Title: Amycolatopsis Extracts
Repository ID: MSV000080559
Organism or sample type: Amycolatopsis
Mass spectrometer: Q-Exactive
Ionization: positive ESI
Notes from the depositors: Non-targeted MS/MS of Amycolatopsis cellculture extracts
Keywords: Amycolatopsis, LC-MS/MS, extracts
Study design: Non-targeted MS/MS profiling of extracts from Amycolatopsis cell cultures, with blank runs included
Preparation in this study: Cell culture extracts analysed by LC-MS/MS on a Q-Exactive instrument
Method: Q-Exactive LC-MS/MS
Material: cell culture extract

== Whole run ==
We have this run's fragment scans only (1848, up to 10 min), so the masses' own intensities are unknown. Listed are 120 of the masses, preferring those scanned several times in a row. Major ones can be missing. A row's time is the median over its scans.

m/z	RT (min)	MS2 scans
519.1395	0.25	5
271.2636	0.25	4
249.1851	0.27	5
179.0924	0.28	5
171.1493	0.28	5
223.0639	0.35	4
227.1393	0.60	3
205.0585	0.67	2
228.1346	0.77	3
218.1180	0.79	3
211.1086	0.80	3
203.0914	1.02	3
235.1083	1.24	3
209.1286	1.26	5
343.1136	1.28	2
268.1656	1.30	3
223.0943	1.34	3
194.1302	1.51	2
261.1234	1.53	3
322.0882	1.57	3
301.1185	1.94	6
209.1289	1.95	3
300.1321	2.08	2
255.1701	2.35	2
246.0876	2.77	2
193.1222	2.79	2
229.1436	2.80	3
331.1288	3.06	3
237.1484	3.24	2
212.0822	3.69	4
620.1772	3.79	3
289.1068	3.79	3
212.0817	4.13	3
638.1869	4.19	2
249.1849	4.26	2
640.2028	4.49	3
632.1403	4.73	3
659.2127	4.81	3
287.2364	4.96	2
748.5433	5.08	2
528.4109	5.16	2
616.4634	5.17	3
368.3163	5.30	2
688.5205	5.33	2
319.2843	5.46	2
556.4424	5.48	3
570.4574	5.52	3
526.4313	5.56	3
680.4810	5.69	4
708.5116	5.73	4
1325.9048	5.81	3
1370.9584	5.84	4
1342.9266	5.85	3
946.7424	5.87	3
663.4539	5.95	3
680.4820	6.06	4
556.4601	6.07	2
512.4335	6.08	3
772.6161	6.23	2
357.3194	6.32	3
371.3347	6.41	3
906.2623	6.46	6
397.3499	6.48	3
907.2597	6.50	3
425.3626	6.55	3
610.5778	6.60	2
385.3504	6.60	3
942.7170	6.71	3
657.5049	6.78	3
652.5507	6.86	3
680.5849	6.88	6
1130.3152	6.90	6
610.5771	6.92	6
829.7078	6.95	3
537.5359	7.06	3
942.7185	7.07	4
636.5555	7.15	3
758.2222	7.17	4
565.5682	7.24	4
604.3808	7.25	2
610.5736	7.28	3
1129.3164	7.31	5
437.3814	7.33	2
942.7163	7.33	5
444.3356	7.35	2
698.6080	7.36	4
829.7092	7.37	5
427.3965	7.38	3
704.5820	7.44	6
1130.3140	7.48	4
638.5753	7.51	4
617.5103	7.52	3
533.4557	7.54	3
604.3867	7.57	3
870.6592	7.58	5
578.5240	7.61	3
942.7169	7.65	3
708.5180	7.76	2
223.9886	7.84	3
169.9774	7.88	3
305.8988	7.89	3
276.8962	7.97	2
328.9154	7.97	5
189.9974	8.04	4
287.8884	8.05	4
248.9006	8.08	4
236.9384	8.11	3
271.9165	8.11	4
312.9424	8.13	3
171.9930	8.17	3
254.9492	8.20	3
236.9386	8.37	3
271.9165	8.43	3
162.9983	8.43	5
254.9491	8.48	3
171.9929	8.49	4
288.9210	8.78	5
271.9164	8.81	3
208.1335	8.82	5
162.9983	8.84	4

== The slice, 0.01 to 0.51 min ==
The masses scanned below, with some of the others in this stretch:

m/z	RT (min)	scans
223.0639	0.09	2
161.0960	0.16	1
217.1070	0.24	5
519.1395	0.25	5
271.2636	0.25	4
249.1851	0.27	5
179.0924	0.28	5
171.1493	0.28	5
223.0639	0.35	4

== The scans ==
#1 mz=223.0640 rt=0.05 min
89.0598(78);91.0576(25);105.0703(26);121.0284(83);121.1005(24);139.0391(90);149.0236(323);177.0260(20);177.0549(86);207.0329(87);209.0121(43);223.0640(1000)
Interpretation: Reads as calcium adduct ion (CaC10H15O3+).

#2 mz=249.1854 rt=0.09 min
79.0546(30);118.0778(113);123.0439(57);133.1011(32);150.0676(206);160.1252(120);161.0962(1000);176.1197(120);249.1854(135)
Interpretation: Ion C16H25O2+, likely [M+H]+ of C16H24O2; structure open.
Fragment ions: 118.0778: C9H10+• | 123.0439: C7H7O2+ | 150.0676: C9H10O2+• | 160.1252: C12H16+• | 161.0962: C11H13O+ | 176.1197: C12H16O+• | 249.1854: C16H25O2+ precursor

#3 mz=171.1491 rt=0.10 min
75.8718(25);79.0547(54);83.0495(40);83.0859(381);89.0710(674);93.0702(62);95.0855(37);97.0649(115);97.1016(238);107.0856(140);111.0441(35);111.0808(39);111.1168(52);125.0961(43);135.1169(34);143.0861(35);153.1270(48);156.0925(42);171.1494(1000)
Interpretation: Ion C9H19N2O+, likely [M+H]+ of C9H18N2O; structure open.
Fragment ions: 79.0547: C6H7+ | 83.0495: C5H7O+ | 83.0859: C6H11+ | 89.0710: C3H9N2O+ | 93.0702: C7H9+ | 95.0855: C7H11+ | 97.0649: C6H9O+ | 97.1016: C7H13+ | 107.0856: C8H11+ | 111.0808: C7H11O+ | 111.1168: C8H15+ | 125.0961: C8H13O+ | 171.1494: C9H19N2O+ precursor

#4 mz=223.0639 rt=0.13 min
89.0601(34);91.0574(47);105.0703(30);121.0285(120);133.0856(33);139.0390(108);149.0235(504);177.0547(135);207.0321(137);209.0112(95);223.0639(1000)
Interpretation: Reads as calcium adduct ion (CaC10H15O3+).

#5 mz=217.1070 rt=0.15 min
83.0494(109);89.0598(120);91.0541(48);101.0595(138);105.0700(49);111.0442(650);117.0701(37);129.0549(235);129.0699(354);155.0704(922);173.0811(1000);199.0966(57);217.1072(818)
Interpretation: Ion C10H17O5+, likely [M+H]+ of C10H16O5; structure open.
Fragment ions: 83.0494: C5H7O+ | 89.0598: C4H9O2+ | 91.0541: C7H7+ | 101.0595: C5H9O2+ | 105.0700: C8H9+ | 111.0442: C6H7O2+ | 129.0549: C6H9O3+ | 155.0704: C8H11O3+ | 173.0811: C8H13O4+ | 199.0966: C10H15O4+ | 217.1072: C10H17O5+ precursor

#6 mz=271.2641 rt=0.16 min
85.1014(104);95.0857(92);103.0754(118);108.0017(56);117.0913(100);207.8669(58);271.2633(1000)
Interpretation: [M+H]+ of C17H34O2; a weak lead is Methyl hexadecanoate, CCCCCCCCCCCCCCCC(=O)OC or something close to it. Class: Fatty Acyls.
Fragment ions: 85.1014: C6H13+ | 95.0857: C7H11+ | 103.0754: C5H11O2+ | 117.0913: C6H13O2+ | 271.2633: C17H35O2+ precursor

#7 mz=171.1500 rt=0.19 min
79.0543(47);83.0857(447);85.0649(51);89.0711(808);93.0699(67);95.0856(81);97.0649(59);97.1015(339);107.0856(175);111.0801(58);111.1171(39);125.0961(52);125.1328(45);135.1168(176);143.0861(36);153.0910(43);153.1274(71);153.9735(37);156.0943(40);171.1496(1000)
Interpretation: Ion C9H19N2O+, likely [M+H]+ of C9H18N2O; structure open.
Possible structures for C9H18N2O [M+H]+ (probability): 3-Cyclohexyl-1,1-dimethylurea, CN(C)C(=O)NC1CCCCC1, p=0.24 | 1-Cyclohexyl-3-ethylurea, CCNC(=O)NC1CCCCC1, p=0.05 | other, p=0.71
Fragment ions: 79.0543: C6H7+ | 83.0857: C6H11+ | 85.0649: C5H9O+ | 89.0711: C3H9N2O+ | 93.0699: C7H9+ | 95.0856: C7H11+ | 97.0649: C6H9O+ | 97.1015: C7H13+ | 107.0856: C8H11+ | 111.0801: C7H11O+ | 111.1171: C8H15+ | 125.0961: C8H13O+ | 171.1496: C9H19N2O+ precursor

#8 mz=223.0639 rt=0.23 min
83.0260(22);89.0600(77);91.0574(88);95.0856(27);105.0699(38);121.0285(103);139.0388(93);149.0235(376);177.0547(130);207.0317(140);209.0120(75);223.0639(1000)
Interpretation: Reads as calcium adduct ion (CaC10H15O3+).

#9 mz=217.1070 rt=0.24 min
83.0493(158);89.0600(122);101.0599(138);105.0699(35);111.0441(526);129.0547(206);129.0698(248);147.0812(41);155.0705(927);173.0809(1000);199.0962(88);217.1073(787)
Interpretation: [M+H]+ of C10H16O5; a weak lead is Lactone G (AA-DEG), O=C1CCCCC(=O)OCCOCCO1 or something close to it.
Possible structures for C10H16O5 [M+H]+ (probability): Lactone G (AA-DEG), O=C1CCCCC(=O)OCCOCCO1, p=0.39 | other, p=0.61
Fragment ions: 83.0493: C5H7O+ | 89.0600: C4H9O2+ | 101.0599: C5H9O2+ | 111.0441: C6H7O2+ | 129.0547: C6H9O3+ | 155.0705: C8H11O3+ | 173.0809: C8H13O4+ | 199.0962: C10H15O4+ | 217.1073: C10H17O5+ precursor

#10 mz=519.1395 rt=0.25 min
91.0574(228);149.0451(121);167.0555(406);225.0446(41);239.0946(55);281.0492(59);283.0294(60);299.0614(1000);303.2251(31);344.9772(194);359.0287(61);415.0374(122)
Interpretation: Reads as siloxane background ion.

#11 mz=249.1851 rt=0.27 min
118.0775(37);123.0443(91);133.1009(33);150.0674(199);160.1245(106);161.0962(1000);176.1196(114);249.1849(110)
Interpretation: Ion C16H25O2+, likely [M+H]+ of C16H24O2; structure open.
Fragment ions: 123.0443: C7H7O2+ | 150.0674: C9H10O2+• | 160.1245: C12H16+• | 161.0962: C11H13O+ | 176.1196: C12H16O+• | 249.1849: C16H25O2+ precursor

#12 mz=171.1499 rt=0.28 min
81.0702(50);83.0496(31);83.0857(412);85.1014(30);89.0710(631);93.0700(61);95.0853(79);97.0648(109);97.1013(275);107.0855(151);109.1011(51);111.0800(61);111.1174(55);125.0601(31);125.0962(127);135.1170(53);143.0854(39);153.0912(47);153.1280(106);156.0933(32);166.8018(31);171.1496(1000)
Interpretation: Ion C9H19N2O+, likely [M+H]+ of C9H18N2O; structure open.
Fragment ions: 81.0702: C6H9+ | 83.0496: C5H7O+ | 83.0857: C6H11+ | 85.1014: C6H13+ | 89.0710: C3H9N2O+ | 93.0700: C7H9+ | 95.0853: C7H11+ | 97.0648: C6H9O+ | 97.1013: C7H13+ | 107.0855: C8H11+ | 109.1011: C8H13+ | 111.0800: C7H11O+ | 111.1174: C8H15+ | 125.0962: C8H13O+ | 171.1496: C9H19N2O+ precursor

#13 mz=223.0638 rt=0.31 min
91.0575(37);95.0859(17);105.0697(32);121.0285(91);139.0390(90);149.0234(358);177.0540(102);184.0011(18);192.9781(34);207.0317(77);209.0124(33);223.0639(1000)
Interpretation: Reads as calcium adduct ion (CaC10H15O3+).

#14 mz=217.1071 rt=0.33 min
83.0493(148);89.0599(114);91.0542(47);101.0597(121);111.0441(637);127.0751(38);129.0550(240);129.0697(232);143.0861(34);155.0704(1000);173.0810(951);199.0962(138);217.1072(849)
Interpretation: [M+H]+ of C10H16O5; a weak lead is Lactone G (AA-DEG), O=C1CCCCC(=O)OCCOCCO1 or something close to it.
Possible structures for C10H16O5 [M+H]+ (probability): Lactone G (AA-DEG), O=C1CCCCC(=O)OCCOCCO1, p=0.38 | other, p=0.62
Fragment ions: 83.0493: C5H7O+ | 89.0599: C4H9O2+ | 91.0542: C7H7+ | 101.0597: C5H9O2+ | 111.0441: C6H7O2+ | 129.0550: C6H9O3+ | 155.0704: C8H11O3+ | 173.0810: C8H13O4+ | 199.0962: C10H15O4+ | 217.1072: C10H17O5+ precursor

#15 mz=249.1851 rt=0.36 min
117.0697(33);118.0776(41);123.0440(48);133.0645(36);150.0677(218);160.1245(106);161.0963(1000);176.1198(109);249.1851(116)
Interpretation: Ion C16H25O2+, likely [M+H]+ of C16H24O2; structure open.
Fragment ions: 123.0440: C7H7O2+ | 150.0677: C9H10O2+• | 160.1245: C12H16+• | 161.0963: C11H13O+ | 176.1198: C12H16O+• | 249.1851: C16H25O2+ precursor

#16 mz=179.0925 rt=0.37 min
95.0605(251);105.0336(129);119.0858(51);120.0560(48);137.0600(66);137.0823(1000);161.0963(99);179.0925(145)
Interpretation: Ion C8H11N4O+, likely [M+H]+ of C8H10N4O; structure open.
Fragment ions: 95.0605: C5H7N2+ | 120.0560: C6H6N3+ | 137.0823: C6H9N4+ | 179.0925: C8H11N4O+ precursor

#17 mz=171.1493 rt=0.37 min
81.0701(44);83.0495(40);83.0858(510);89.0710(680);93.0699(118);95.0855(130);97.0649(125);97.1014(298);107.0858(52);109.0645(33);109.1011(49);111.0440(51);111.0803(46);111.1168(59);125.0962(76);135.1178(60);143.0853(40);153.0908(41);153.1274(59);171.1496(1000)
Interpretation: Ion C9H19N2O+, likely [M+H]+ of C9H18N2O; structure open.
Fragment ions: 81.0701: C6H9+ | 83.0495: C5H7O+ | 83.0858: C6H11+ | 89.0710: C3H9N2O+ | 93.0699: C7H9+ | 95.0855: C7H11+ | 97.0649: C6H9O+ | 97.1014: C7H13+ | 107.0858: C8H11+ | 109.1011: C8H13+ | 111.0803: C7H11O+ | 111.1168: C8H15+ | 125.0962: C8H13O+ | 171.1496: C9H19N2O+ precursor

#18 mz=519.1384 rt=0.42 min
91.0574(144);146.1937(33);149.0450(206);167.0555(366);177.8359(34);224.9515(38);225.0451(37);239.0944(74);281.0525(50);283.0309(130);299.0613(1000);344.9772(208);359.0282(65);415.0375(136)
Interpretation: Reads as siloxane background ion.

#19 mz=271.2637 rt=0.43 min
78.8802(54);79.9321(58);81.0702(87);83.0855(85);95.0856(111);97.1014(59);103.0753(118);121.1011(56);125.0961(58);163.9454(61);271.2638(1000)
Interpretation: [M+H]+ of C17H34O2; probably Methyl hexadecanoate, CCCCCCCCCCCCCCCC(=O)OC or a near isomer. Class: Fatty Acyls.
Fragment ions: 81.0702: C6H9+ | 83.0855: C6H11+ | 95.0856: C7H11+ | 97.1014: C7H13+ | 103.0753: C5H11O2+ | 121.1011: C9H13+ | 125.0961: C8H13O+ | 271.2638: C17H35O2+ precursor

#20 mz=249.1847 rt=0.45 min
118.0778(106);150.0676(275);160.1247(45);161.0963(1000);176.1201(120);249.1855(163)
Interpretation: Ion C16H25O2+, likely [M+H]+ of C16H24O2; structure open.
Fragment ions: 118.0778: C9H10+• | 150.0676: C9H10O2+• | 161.0963: C11H13O+ | 176.1201: C12H16O+• | 249.1855: C16H25O2+ precursor

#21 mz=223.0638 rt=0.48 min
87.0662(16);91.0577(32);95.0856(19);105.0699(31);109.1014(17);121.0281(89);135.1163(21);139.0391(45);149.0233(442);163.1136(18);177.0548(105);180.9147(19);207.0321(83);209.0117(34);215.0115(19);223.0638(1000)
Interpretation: Reads as calcium adduct ion (CaC10H15O3+).

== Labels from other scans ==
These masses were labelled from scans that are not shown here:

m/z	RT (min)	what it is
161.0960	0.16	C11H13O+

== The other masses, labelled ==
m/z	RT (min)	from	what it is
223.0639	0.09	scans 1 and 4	probably a calcium adduct ion
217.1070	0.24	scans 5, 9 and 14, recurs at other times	tentatively Lactone G (AA-DEG) or an isomer, C10H16O5 [M+H]+, usually a lab contaminant (perhaps background, or a peak's tail)
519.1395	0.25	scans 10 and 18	probably a siloxane background ion
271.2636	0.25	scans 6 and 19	likely Methyl hexadecanoate or an isomer, C17H34O2 [M+H]+
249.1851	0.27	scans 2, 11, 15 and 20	probably C16H24O2 [M+H]+
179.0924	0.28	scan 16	probably C8H10N4O [M+H]+
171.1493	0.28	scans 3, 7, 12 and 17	probably C9H18N2O [M+H]+
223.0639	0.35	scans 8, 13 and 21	probably a calcium adduct ion